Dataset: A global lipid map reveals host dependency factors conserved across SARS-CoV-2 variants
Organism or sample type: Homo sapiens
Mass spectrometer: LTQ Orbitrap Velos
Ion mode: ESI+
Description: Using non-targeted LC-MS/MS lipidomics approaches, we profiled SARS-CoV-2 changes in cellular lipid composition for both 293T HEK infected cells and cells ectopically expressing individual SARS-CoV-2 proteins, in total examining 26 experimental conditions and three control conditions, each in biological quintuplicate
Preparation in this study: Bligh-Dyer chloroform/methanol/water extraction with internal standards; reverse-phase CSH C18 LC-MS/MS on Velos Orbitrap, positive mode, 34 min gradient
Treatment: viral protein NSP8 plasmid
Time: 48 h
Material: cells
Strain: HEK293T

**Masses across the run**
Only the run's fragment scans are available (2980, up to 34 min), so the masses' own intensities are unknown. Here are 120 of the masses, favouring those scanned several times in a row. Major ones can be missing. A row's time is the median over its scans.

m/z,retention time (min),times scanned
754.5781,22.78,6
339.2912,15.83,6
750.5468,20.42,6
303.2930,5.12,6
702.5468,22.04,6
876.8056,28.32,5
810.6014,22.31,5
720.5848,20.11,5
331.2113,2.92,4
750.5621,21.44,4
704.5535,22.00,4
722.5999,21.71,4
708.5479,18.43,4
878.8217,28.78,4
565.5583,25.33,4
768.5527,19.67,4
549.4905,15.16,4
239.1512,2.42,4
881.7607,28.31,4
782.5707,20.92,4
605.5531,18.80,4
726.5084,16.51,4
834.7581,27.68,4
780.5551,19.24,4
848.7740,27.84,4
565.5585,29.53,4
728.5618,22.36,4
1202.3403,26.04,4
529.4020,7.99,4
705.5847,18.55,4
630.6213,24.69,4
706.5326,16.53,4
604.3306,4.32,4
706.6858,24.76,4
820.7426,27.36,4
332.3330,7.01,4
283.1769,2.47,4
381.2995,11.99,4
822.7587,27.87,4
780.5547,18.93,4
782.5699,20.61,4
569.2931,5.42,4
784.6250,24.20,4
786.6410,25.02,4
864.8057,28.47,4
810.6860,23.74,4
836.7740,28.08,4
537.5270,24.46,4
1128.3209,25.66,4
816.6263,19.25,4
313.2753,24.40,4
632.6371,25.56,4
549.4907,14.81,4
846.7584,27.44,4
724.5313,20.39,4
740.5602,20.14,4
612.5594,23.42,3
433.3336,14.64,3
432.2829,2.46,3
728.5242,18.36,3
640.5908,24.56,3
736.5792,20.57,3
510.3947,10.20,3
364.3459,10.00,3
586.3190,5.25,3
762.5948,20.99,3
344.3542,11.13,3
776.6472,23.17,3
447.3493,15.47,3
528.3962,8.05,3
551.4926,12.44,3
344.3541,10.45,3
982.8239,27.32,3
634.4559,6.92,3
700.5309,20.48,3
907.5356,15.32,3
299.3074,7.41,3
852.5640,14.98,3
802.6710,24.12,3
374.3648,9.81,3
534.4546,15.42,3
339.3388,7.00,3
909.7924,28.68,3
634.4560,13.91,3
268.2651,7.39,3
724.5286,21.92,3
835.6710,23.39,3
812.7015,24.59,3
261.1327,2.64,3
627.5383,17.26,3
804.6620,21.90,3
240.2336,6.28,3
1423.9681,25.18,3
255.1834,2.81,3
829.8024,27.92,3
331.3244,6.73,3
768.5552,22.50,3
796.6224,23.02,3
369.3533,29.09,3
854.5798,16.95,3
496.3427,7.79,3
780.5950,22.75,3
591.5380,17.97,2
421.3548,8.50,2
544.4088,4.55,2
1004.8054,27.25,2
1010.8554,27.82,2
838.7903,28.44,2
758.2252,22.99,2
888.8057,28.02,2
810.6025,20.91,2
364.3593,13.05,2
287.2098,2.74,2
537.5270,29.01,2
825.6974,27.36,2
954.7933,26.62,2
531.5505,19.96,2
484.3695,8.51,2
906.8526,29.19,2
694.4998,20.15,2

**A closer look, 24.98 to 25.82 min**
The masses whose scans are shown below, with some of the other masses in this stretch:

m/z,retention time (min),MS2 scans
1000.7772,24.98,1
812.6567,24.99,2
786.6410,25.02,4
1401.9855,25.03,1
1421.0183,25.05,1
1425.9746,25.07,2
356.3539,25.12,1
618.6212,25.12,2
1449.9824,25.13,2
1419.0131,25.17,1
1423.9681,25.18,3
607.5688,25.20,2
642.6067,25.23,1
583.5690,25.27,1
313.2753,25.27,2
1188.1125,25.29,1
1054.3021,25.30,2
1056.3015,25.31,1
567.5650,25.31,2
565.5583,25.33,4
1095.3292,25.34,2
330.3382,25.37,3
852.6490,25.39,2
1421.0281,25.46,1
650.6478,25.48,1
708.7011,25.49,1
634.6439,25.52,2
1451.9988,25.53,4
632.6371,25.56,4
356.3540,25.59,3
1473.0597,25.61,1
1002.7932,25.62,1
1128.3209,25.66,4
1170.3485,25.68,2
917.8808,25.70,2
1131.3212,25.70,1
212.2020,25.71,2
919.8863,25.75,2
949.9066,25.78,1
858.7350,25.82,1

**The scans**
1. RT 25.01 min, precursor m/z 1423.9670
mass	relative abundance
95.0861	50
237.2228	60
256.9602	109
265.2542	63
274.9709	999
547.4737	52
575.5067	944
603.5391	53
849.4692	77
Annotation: Tentatively the lipid CL 68:4 (C77H142O17P2, [M+Na]+). (p = 0.53).
Peak formulas, by exact mass: 274.9709 C3H10NaO9P2+ | 265.2542 C18H33O+ | 256.9602 C3H8NaO8P2+ | 237.2228 C16H29O+ | 95.0861 C7H11+

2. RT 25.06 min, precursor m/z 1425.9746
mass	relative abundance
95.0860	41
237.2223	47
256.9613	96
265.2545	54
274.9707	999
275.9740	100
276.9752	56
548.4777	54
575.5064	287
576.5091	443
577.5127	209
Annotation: Tentative composition C77H142NaO17P2+. What was isolated is the M+2 isotope of that ion.

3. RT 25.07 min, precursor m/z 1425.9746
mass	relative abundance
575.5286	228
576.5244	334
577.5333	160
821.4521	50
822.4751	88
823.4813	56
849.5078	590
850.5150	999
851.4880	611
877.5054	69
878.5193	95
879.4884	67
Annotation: Tentative composition C77H142NaO17P2+. What was isolated is the M+2 isotope of that ion.

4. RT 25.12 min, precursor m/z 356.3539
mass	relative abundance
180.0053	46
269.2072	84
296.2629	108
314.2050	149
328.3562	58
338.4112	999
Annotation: The ion is C22H46NO2+. This scan alone may not settle the call. Some main peaks are unassigned, so the spectrum may be mixed.

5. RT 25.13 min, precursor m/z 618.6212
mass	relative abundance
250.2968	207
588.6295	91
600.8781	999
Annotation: Tentative composition C41H80NO2+. This scan alone may not settle the call. Some main peaks are unassigned, so the spectrum may be mixed.

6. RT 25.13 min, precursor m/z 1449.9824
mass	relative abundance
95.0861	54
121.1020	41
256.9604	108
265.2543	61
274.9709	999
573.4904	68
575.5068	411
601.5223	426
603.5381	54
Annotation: Tentative composition C79H144NaO17P2+. (p = 0.64).
Peak formulas, by exact mass: 274.9709 C3H10NaO9P2+ | 265.2543 C18H33O+ | 256.9604 C3H8NaO8P2+ | 121.1020 C9H13+ | 95.0861 C7H11+

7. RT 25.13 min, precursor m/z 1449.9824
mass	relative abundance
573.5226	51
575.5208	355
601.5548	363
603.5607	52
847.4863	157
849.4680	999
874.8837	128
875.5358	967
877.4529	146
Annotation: Tentative composition C79H144NaO17P2+. This ion alone may not settle the call. Some main peaks are unassigned, so the spectrum may be mixed.

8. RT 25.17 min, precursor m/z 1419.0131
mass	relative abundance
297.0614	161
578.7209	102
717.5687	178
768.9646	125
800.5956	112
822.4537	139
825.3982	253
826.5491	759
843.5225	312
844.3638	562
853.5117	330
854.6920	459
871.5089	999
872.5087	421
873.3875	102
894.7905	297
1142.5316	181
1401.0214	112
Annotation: Appears at about the same time as scan 1, and the two masses fit one molecule, C77H142O17P2, as [M+Na]+ there and [M+NH4]+ here. The ion is then C77H146NO17P2+.

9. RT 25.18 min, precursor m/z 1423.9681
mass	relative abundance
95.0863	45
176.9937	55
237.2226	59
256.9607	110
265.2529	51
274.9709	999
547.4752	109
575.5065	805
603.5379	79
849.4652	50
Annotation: Tentatively the lipid CL 68:4 (C77H142O17P2, [M+Na]+). (p = 0.52).
Peak formulas, by exact mass: 274.9709 C3H10NaO9P2+ | 256.9607 C3H8NaO8P2+ | 237.2226 C16H29O+ | 176.9937 C3H7NaO5P+ | 95.0863 C7H11+

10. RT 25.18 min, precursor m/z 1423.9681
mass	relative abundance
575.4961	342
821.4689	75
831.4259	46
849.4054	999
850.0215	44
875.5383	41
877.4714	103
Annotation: Tentative composition C77H142NaO17P2+. This scan alone may not settle the call. Some main peaks are unassigned, so the spectrum may be mixed.

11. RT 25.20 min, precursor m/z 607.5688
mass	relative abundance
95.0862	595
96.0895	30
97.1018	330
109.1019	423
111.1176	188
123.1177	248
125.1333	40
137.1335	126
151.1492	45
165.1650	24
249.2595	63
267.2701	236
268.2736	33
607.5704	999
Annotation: The ion is C39H75O4+. (p = 1.00). Class: Glycerolipids.
Peak formulas, by exact mass: 607.5704 C39H75O4+ (precursor) | 267.2701 C18H35O+ | 249.2595 C18H33+ | 165.1650 C12H21+ | 151.1492 C11H19+ | 137.1335 C10H17+ | 125.1333 C9H17+ | 123.1177 C9H15+ | 111.1176 C8H15+ | 109.1019 C8H13+ | 97.1018 C7H13+ | 95.0862 C7H11+

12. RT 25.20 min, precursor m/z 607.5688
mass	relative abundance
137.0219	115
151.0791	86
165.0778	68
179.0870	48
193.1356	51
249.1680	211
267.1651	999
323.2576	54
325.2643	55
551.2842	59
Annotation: The ion is C39H75O4+. This scan alone may not settle the call. Some main peaks are unassigned, so the spectrum may be mixed.

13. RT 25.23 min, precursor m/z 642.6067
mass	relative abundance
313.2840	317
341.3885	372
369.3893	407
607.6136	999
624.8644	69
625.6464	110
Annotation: Tentative composition C39H80NO5+. Some main peaks are unassigned, so the spectrum may be mixed.

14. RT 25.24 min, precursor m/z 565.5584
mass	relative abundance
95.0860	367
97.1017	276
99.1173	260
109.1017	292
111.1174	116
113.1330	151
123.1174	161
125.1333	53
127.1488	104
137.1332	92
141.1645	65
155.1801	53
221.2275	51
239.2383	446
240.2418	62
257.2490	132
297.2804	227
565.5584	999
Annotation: Ranked ion formulas (unconfirmed): C37H73O3+ 0.89. Top candidate: [M+H]+ of C37H72O3. Assuming C37H73O3+: peaks explained: 297.2804 C19H37O2+, 257.2490 C16H33O2+, 239.2383 C16H31O+, 221.2275 C16H29+, 155.1801 C11H23+, 141.1645 C10H21+, 137.1332 C10H17+, 127.1488 C9H19+, 125.1333 C9H17+, 123.1174 C9H15+, 113.1330 C8H17+, 111.1174 C8H15+, 109.1017 C8H13+, 99.1173 C7H15+, 97.1017 C7H13+, 95.0860 C7H11+. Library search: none.

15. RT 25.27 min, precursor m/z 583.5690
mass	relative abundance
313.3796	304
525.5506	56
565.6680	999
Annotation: Tentative composition C37H75O4+. This scan alone may not settle the call. Some main peaks are unassigned, so the spectrum may be mixed.

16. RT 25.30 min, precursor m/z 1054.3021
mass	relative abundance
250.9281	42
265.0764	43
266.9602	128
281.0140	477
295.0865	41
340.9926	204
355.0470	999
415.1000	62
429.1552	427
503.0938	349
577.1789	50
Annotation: Reads as siloxane background ion. This scan alone may not settle the call. (p = 0.93)

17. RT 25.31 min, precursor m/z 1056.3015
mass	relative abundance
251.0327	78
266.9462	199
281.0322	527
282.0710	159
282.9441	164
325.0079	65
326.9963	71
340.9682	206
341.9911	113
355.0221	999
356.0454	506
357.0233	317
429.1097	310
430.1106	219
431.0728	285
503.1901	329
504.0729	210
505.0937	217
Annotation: Reads as siloxane background ion. This scan alone may not settle the call. (p = 0.93)

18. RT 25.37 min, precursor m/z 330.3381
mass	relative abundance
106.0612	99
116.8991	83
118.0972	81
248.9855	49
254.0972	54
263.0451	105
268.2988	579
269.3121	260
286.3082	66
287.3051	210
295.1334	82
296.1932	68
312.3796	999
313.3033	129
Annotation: Tentative composition C20H44NO2+. Some main peaks are unassigned, so the spectrum may be mixed.

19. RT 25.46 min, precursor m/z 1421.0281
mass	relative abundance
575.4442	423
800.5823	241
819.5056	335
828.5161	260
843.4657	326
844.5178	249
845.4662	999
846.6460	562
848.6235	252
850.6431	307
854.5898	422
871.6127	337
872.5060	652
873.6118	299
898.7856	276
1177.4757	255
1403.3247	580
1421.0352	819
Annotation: Tentative composition C77H148NO17P2+. This scan alone may not settle the call. Some main peaks are unassigned, so the spectrum may be mixed.

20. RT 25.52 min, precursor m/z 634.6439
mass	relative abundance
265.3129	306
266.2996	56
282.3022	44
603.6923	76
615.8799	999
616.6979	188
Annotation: Tentative composition C42H82NO2+. What was isolated is the M+2 isotope of that ion.

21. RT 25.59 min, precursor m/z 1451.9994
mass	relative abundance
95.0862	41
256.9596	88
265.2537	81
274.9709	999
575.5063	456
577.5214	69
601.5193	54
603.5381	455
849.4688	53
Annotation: C79H146NaO17P2+; most likely C79H146O17P2 as [M+Na]+. No structure assigned. (p = 0.78).
Peak formulas, by exact mass: 274.9709 C3H10NaO9P2+ | 265.2537 C18H33O+ | 256.9596 C3H8NaO8P2+ | 95.0862 C7H11+

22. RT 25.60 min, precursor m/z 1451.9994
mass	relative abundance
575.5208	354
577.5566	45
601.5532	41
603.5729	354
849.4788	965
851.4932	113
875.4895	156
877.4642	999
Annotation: Tentative composition C79H146NaO17P2+. This scan alone may not settle the call. Some main peaks are unassigned, so the spectrum may be mixed.

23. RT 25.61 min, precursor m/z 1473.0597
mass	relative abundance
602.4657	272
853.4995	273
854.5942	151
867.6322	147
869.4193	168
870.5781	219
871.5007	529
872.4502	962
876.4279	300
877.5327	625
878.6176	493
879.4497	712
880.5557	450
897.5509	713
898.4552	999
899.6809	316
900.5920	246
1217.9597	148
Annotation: Tentative composition C81H152NO17P2+. Some main peaks are unassigned, so the spectrum may be mixed.

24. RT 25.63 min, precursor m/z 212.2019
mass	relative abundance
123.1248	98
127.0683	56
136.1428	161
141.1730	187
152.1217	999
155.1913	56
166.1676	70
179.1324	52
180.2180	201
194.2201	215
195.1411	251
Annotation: Tentative composition C13H26NO+. Some main peaks are unassigned, so the spectrum may be mixed.

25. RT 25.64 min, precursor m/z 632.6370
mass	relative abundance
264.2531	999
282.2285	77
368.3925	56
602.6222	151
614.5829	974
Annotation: The ion is C42H82NO2+. This scan alone may not settle the call. Some main peaks are unassigned, so the spectrum may be mixed.

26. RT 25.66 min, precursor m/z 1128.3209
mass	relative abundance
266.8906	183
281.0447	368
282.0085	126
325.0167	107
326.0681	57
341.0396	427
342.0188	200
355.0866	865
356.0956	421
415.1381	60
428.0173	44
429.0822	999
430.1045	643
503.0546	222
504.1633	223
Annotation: Reads as siloxane background ion. This scan alone may not settle the call. (p = 0.93)

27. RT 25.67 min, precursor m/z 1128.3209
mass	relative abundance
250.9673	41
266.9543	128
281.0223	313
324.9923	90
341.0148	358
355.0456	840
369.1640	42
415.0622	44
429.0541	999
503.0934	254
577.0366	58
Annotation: Reads as siloxane background ion. This scan alone may not settle the call. (p = 0.93)

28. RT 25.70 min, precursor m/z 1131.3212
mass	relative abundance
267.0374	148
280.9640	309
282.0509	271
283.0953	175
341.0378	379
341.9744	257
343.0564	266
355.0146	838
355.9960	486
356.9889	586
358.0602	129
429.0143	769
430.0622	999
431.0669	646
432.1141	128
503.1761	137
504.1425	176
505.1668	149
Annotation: Reads as siloxane background ion. This scan alone may not settle the call. (p = 0.93)

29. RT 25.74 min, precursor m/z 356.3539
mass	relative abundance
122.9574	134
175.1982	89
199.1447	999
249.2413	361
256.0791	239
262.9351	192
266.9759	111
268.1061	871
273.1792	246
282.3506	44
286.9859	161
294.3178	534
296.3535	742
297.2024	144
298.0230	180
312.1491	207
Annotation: Tentative composition C22H46NO2+. Some main peaks are unassigned, so the spectrum may be mixed.

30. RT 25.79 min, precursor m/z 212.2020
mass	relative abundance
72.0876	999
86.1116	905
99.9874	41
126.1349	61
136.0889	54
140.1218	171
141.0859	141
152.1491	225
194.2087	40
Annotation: Tentative composition C13H26NO+. This scan alone may not settle the call. Some main peaks are unassigned, so the spectrum may be mixed.

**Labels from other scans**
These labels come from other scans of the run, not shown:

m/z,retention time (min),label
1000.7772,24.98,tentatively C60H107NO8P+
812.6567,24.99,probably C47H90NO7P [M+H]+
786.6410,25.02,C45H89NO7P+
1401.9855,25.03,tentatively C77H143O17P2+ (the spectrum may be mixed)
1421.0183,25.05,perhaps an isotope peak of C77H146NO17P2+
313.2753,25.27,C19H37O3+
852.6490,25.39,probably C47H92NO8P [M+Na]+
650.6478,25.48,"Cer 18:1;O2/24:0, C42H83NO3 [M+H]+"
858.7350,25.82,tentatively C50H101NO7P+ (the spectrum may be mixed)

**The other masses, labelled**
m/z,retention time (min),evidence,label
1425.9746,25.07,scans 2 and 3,perhaps an isotope peak of C77H142NaO17P2+
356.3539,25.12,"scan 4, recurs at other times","probably C22H46NO2+ (the spectrum may be mixed) (perhaps background, or a peak's tail)"
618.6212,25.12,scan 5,tentatively C41H80NO2+ (the spectrum may be mixed)
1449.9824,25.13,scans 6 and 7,tentatively C79H144NaO17P2+
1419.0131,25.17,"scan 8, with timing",probably [M+NH4]+ of the molecule that gives 1423.9681 (tentatively CL 68:4)
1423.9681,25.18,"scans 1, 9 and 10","tentatively CL 68:4, C77H142O17P2 [M+Na]+"
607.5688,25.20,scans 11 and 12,C39H75O4+
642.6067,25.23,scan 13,tentatively C39H80NO5+ (the spectrum may be mixed)
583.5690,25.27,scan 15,tentatively C37H75O4+ (the spectrum may be mixed)
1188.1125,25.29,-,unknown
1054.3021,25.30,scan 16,probably a siloxane background ion
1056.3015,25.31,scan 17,probably a siloxane background ion
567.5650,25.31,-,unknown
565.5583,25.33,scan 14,unknown
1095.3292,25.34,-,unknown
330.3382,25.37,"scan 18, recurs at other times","tentatively C20H44NO2+ (the spectrum may be mixed) (perhaps background, or a peak's tail)"
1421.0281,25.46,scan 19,tentatively C77H148NO17P2+ (the spectrum may be mixed)
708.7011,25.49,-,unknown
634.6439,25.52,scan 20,perhaps an isotope peak of C42H82NO2+
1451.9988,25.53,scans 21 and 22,probably C79H146O17P2 [M+Na]+
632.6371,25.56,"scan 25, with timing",probably [M+H-H2O]+ of the molecule that gives 650.6478 (Cer 18:1;O2/24:0)
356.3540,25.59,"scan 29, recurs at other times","tentatively C22H46NO2+ (the spectrum may be mixed) (perhaps background, or a peak's tail)"
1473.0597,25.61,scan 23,tentatively C81H152NO17P2+ (the spectrum may be mixed)
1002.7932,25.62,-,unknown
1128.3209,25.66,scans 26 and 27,probably a siloxane background ion
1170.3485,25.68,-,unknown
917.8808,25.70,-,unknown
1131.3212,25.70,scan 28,probably a siloxane background ion
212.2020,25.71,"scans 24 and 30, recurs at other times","tentatively C13H26NO+ (the spectrum may be mixed) (perhaps background, or a peak's tail)"
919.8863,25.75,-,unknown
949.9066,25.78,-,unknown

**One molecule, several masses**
- At 25.18 min, 2 masses probably come from one molecule, tentatively CL 68:4 (C77H142O17P2): 1423.9681 [M+Na]+ and 1419.0131 [M+NH4]+.
- At 25.48 min, 2 masses probably come from one molecule, Cer 18:1;O2/24:0 (C42H83NO3): 650.6478 [M+H]+ and 632.6371 [M+H-H2O]+.